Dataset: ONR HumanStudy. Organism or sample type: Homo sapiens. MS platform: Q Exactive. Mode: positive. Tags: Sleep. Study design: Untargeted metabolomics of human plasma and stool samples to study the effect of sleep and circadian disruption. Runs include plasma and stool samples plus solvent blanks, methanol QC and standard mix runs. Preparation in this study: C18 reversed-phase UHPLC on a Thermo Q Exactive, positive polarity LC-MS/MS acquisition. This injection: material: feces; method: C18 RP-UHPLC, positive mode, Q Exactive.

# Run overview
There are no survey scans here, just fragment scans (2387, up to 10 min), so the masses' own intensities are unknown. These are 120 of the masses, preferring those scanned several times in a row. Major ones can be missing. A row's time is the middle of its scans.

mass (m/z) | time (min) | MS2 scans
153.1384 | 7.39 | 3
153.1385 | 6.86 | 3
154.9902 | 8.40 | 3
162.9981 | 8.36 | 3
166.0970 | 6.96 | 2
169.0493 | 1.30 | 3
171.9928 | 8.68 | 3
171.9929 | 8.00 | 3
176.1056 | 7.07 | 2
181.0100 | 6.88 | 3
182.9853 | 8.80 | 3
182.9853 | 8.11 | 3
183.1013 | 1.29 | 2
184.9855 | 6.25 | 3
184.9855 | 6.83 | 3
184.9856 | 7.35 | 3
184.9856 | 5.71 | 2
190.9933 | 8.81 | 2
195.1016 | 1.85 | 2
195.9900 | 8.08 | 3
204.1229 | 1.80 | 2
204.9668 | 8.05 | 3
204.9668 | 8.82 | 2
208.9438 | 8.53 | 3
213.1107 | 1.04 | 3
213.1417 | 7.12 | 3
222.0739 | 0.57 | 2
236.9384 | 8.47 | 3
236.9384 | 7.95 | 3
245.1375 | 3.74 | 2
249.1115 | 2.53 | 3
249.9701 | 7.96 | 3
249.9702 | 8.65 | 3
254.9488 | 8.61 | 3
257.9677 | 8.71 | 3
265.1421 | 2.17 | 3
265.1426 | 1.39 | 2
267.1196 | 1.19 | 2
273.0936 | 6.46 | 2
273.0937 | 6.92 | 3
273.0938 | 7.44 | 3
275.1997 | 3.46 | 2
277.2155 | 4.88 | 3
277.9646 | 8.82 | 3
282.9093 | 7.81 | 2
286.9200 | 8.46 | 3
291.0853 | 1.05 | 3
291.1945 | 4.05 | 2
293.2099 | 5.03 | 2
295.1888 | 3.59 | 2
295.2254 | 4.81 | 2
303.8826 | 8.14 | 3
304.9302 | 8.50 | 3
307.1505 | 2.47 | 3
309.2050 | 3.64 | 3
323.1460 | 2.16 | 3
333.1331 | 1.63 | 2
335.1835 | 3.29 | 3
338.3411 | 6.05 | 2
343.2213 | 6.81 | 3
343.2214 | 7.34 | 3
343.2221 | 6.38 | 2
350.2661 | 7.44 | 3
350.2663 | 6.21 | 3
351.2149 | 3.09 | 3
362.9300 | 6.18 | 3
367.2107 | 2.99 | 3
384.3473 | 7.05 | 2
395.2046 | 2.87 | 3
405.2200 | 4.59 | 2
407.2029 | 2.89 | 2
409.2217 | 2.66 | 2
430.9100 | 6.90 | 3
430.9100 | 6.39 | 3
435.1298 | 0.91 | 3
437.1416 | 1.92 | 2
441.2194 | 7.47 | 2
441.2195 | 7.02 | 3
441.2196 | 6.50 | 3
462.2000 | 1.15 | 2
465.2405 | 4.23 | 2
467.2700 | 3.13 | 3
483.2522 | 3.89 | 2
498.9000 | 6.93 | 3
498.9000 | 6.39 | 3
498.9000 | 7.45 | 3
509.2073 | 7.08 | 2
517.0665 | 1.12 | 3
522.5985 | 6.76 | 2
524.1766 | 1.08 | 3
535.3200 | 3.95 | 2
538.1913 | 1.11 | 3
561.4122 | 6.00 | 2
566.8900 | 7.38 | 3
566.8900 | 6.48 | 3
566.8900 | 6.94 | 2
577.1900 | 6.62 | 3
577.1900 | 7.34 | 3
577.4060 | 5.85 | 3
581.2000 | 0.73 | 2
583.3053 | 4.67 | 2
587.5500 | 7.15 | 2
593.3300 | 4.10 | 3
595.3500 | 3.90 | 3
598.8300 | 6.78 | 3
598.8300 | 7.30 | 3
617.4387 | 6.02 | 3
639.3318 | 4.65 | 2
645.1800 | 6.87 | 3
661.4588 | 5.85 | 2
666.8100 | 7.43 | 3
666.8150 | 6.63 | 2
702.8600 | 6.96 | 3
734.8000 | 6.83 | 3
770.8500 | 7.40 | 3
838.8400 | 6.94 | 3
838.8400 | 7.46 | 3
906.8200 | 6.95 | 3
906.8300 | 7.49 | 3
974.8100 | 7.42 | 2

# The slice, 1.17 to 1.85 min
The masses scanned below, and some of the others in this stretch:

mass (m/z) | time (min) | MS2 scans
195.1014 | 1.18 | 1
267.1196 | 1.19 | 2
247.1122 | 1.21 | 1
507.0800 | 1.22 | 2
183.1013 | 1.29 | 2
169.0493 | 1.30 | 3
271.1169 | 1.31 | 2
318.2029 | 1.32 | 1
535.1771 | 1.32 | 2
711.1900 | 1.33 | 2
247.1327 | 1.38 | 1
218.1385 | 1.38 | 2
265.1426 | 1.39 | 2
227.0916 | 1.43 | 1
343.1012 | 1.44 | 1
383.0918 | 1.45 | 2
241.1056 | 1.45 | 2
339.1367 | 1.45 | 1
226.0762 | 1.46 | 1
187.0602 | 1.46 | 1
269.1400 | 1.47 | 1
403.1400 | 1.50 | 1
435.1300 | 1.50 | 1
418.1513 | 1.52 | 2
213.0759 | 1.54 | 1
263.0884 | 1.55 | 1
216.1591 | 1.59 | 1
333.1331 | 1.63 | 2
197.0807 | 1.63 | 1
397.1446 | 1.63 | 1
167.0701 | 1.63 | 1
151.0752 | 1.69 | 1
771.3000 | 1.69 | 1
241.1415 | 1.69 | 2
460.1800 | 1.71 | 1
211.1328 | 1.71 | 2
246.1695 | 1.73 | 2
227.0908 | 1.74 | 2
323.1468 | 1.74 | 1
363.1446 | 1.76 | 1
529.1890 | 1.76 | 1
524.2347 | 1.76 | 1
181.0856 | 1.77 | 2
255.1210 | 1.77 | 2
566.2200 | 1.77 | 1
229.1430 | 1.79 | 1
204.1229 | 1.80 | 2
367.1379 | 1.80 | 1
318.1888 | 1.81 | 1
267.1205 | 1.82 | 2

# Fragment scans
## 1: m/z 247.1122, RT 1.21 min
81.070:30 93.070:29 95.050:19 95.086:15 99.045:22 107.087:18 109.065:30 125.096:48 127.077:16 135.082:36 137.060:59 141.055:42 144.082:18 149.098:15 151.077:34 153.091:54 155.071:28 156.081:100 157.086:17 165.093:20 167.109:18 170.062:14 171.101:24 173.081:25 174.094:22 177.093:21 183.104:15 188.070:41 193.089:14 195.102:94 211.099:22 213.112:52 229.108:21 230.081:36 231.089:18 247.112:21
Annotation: Fragments with one fitting formula: 107.087 C8H11+, 99.045 C5H7O2+, 95.050 C6H7O+, 93.070 C7H9+, 81.070 C6H9+. No formula scored well. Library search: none.

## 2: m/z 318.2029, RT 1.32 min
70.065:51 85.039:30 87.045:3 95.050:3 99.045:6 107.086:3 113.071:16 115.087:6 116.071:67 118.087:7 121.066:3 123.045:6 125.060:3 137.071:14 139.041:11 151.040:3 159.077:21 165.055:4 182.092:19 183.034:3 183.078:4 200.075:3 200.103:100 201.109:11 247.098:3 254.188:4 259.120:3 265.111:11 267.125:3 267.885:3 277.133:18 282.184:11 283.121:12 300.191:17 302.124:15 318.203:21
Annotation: Neutral losses: H2O to 300.191. Fragments: 300.191 C14H26N3O4+, 200.103 C8H14N3O3+, 159.077 C6H11N2O3+, 116.071 C5H10NO2+, 85.039 C3H5N2O+, 70.065 C4H8N+. Tentative composition C14H28N3O5+.

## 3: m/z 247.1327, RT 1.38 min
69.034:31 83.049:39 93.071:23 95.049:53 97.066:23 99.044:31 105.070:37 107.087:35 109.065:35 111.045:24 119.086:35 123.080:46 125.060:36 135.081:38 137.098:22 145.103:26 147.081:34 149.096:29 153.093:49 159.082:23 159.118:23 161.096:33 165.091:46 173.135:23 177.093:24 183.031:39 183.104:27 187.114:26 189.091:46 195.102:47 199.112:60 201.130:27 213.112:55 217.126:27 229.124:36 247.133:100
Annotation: Peaks explained: 199.112 C14H15O+, 195.102 C11H15O3+, 95.049 C6H7O+. Ion formula C15H19O3+; adduct and structure open.

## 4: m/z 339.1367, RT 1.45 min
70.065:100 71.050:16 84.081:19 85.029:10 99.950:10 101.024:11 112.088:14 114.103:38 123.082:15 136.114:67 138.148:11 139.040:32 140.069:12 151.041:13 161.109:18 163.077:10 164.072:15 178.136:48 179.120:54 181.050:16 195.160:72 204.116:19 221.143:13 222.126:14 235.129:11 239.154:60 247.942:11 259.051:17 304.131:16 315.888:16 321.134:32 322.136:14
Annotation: Fragments with one fitting formula: 85.029 C4H5O2+, 84.081 C5H10N+, 71.050 C4H7O+, 70.065 C4H8N+. No formula scored well. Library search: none.

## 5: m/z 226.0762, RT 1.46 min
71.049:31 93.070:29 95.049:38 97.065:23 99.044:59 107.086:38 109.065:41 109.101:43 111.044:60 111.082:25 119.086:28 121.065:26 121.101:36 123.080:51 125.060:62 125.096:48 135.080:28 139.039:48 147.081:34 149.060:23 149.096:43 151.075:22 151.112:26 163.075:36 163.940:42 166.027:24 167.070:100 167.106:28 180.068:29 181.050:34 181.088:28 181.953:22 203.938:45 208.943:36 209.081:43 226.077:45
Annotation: Fragments with one fitting formula: 111.082 C7H11O+. No formula scored well. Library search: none.

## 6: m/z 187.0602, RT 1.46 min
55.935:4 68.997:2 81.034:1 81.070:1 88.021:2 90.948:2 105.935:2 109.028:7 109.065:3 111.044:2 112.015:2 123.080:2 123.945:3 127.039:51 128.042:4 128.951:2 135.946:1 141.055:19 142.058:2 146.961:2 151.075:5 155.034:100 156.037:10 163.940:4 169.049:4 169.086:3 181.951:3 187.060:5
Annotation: Assigned ions: 155.034 C7H7O4+, 141.055 C7H9O3+, 127.039 C6H7O3+. Ion C8H11O5+, likely [M+H]+ of C8H10O5; structure open.
Ranked candidates for C8H10O5 [M+H]+:
- 0.08 5,6-dimethoxybenzene-1,2,4-triol, COc1c(O)cc(O)c(O)c1OC
- 0.07 3,6-dimethoxybenzene-1,2,4-triol, COc1cc(O)c(OC)c(O)c1O (in silico)
- 0.04 2,4-dimethoxybenzene-1,3,5-triol, COc1c(O)cc(O)c(OC)c1O
- 0.04 4R-Talactone B, COC(=O)CC1=C(O)C(=O)OC1C
- 0.77 something else

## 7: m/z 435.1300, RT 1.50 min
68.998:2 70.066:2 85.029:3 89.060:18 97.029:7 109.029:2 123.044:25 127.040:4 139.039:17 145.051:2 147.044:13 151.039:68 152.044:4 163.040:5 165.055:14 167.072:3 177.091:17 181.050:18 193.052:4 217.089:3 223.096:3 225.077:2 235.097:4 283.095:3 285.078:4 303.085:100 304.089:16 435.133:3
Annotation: Ion C21H23O10+, likely [M+H]+ of C21H22O10; structure open.
Ranked candidates for C21H22O10 [M+H]+:
- 0.10 OCC1OC2(Cc3c(cc(O)c4c3OC(c3ccc(O)c(O)c3)C(O)C4)O2)C(O)C1O
- 0.08 Oc1ccc(C2Oc3c(c(O)cc4c3CC3(OCC(O)C(O)C3O)O4)CC2O)cc1O
- 0.82 something else

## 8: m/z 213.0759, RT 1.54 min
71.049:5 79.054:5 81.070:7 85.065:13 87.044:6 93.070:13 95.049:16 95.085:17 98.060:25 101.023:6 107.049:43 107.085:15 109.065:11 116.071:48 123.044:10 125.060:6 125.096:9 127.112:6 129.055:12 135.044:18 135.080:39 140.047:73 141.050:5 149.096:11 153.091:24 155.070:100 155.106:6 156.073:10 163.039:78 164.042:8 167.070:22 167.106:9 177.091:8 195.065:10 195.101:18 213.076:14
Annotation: Ion C10H13O5+, likely [M+H]+ of C10H12O5; structure open.
Ranked candidates for C10H12O5 [M+H]+:
- 0.52 Danielone, COc1cc(C(=O)CO)cc(OC)c1O
- 0.03 2-hydroxy-1-(3-hydroxy-2,4-dimethoxyphenyl)ethanone, COc1ccc(C(=O)CO)c(OC)c1O
- 0.45 something else

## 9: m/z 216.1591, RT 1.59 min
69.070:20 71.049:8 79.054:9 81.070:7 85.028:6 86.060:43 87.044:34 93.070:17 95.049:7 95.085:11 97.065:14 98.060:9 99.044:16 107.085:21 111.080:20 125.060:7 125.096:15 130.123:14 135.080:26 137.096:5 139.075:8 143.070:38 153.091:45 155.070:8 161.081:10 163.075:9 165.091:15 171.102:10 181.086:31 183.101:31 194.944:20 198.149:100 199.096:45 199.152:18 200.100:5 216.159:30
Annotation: Assigned product ions: 198.149 C11H20NO2+, 153.091 C9H13O2+, 143.070 C7H11O3+, 86.060 C4H8NO+. Ion C11H22NO3+, likely [M+H]+ of C11H21NO3; structure open.

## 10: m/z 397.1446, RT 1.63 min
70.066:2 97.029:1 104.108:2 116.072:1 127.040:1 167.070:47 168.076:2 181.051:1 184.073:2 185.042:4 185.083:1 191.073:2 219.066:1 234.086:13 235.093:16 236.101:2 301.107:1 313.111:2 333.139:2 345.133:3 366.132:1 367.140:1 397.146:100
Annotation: Neutral losses: C6H10O5 to 235.093. [M+Na]+ of C17H26O9; a weak lead is Dihydrosyringin, COc1cc(CCCO)cc(OC)c1OC1OC(CO)C(O)C(O)C1O or something close to it.
Ranked candidates for C17H26O9 [M+Na]+:
- 0.41 Dihydrosyringin, COc1cc(CCCO)cc(OC)c1OC1OC(CO)C(O)C(O)C1O
- 0.59 something else

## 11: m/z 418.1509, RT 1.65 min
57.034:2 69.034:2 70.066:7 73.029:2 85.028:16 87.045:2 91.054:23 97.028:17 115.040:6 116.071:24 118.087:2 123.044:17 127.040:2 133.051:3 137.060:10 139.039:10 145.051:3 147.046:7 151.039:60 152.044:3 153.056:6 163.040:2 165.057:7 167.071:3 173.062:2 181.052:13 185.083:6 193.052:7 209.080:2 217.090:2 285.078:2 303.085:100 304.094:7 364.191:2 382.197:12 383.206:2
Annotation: Ion C21H24NO8+, likely [M+H]+ of C21H23NO8; structure open.
Ranked candidates for C21H23NO8 [M+H]+:
- 0.17 O=C(O)C1CCCN1Cc1c(O)cc(O)c2c1OC(c1ccc(O)c(O)c1)C(O)C2 (in silico)
- 0.83 something else

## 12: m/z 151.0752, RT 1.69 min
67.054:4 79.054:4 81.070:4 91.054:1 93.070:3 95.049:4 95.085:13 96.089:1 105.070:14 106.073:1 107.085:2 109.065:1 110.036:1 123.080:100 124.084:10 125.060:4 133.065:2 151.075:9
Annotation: Assigned ions: 105.070 C8H9+, 95.085 C7H11+, 95.049 C6H7O+, 79.054 C6H7+. Ion formula C9H11O2+; adduct and structure open.

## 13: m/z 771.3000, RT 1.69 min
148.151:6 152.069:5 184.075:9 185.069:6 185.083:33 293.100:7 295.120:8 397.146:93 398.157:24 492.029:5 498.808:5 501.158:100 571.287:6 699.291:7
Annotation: Comes out with scan 10, and the two masses fit one molecule, C17H26O9, as [M+Na]+ there and [2M+Na]+ here. That would make the ion C34H52NaO18+.

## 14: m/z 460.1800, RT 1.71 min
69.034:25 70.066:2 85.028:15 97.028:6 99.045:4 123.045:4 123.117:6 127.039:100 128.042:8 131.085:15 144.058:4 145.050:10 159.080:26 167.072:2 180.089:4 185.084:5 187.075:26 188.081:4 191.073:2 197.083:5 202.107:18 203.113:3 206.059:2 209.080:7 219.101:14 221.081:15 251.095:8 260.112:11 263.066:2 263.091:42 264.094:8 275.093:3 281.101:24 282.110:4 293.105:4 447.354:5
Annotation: Ion C20H30NO11+, likely [M+NH4]+ of C20H26O11; structure open.

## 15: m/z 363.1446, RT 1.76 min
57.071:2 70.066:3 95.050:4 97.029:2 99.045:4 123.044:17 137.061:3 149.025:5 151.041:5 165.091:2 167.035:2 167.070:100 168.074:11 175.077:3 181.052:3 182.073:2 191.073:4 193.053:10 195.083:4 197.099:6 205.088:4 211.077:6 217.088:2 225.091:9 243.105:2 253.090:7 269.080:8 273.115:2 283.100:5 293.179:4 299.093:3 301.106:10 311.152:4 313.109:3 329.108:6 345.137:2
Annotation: Ion C19H23O7+, likely [M+H]+ of C19H22O7; structure open.

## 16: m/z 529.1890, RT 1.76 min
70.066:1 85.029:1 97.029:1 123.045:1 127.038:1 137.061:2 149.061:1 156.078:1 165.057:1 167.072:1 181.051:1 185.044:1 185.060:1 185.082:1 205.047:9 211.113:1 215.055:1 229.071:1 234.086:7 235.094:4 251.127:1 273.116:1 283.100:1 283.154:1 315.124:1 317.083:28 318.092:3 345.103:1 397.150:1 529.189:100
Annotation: Assigned product ions: 397.150 C19H25O9+, 317.083 C11H18NaO9+, 235.094 C11H16NaO4+, 229.071 C10H13O6+, 205.047 C9H10NaO4+, 127.038 C6H7O3+. Ion C22H34NaO13+, likely [M+Na]+ of C22H34O13; structure open.

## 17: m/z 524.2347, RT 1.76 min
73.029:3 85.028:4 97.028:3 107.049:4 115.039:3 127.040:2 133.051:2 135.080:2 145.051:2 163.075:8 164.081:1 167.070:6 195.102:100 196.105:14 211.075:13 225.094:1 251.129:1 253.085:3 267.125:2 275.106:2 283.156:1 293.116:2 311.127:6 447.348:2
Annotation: Appears at about the same time as scan 16, and the two masses fit one molecule, C22H34O13, as [M+Na]+ there and [M+NH4]+ here. So this ion is probably C22H38NO13+.

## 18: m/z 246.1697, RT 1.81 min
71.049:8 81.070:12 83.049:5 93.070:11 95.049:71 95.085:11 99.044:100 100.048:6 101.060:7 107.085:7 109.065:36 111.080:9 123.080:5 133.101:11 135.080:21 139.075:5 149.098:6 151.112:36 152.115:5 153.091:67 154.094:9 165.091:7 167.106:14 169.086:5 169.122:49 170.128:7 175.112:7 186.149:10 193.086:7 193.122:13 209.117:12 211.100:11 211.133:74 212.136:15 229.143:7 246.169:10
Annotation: Ion C12H24NO4+, likely [M+NH4]+ of C12H20O4; structure open.
Ranked candidates for C12H20O4 [M+NH4]+:
- 0.11 CC(=O)CCC(=O)CCCCCCC(=O)O (in silico)
- 0.89 something else

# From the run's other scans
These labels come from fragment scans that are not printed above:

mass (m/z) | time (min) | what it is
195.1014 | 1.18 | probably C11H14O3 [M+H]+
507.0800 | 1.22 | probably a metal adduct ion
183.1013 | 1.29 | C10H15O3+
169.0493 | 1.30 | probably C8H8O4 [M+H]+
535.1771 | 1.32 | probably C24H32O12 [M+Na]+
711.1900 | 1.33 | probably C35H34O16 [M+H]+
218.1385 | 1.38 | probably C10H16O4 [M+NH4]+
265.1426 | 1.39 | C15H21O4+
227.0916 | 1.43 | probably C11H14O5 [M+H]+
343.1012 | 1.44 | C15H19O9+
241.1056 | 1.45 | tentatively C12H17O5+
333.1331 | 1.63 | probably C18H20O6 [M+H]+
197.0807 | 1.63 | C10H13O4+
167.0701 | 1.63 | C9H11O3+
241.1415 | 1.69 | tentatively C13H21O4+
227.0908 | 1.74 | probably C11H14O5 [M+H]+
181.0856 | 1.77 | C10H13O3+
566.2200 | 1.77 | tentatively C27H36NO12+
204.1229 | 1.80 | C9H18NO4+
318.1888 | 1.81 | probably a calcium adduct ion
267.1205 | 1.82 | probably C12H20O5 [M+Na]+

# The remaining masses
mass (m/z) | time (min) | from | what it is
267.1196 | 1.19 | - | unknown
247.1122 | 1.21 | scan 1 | unknown
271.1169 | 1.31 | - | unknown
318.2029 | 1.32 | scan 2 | tentatively C14H28N3O5+
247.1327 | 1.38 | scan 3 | C15H19O3+
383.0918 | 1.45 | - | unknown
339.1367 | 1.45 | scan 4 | unknown
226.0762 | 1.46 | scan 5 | unknown
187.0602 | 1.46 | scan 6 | probably C8H10O5 [M+H]+
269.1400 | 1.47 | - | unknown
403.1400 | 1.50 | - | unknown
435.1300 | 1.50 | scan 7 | probably C21H22O10 [M+H]+
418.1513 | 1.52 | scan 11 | probably C21H23NO8 [M+H]+
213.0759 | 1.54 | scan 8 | probably C10H12O5 [M+H]+
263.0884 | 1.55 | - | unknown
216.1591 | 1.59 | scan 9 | probably C11H21NO3 [M+H]+
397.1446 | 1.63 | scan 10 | tentatively Dihydrosyringin or an isomer, C17H26O9 [M+Na]+
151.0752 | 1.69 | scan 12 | C9H11O2+
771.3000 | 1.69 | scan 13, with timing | probably [2M+Na]+ of the molecule that gives 397.1446 (tentatively Dihydrosyringin or an isomer)
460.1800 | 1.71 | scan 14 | probably C20H26O11 [M+NH4]+
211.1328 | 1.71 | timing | probably [M+H-H2O]+ of the molecule that gives 246.1695 (C12H20O4)
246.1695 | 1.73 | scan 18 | probably C12H20O4 [M+NH4]+
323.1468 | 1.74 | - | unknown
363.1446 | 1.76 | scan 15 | probably C19H22O7 [M+H]+
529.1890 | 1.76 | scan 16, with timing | probably [M+Na]+ of the molecule that gives 524.2347 (C22H34O13)
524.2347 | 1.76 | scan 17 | probably C22H34O13 [M+NH4]+
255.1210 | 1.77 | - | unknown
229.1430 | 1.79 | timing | probably [M+H]+ of the molecule that gives 246.1695 (C12H20O4)
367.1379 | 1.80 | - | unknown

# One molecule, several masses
- At 1.63 min, 2 masses probably come from one molecule, tentatively Dihydrosyringin or an isomer (C17H26O9): 397.1446 [M+Na]+ and 771.3000 [2M+Na]+.
- At 1.73 min, 3 masses probably come from one molecule, C12H20O4: 246.1695 [M+NH4]+, 229.1430 [M+H]+ and 211.1328 [M+H-H2O]+.
- At 1.76 min, 2 masses probably come from one molecule, C22H34O13: 524.2347 [M+NH4]+ and 529.1890 [M+Na]+.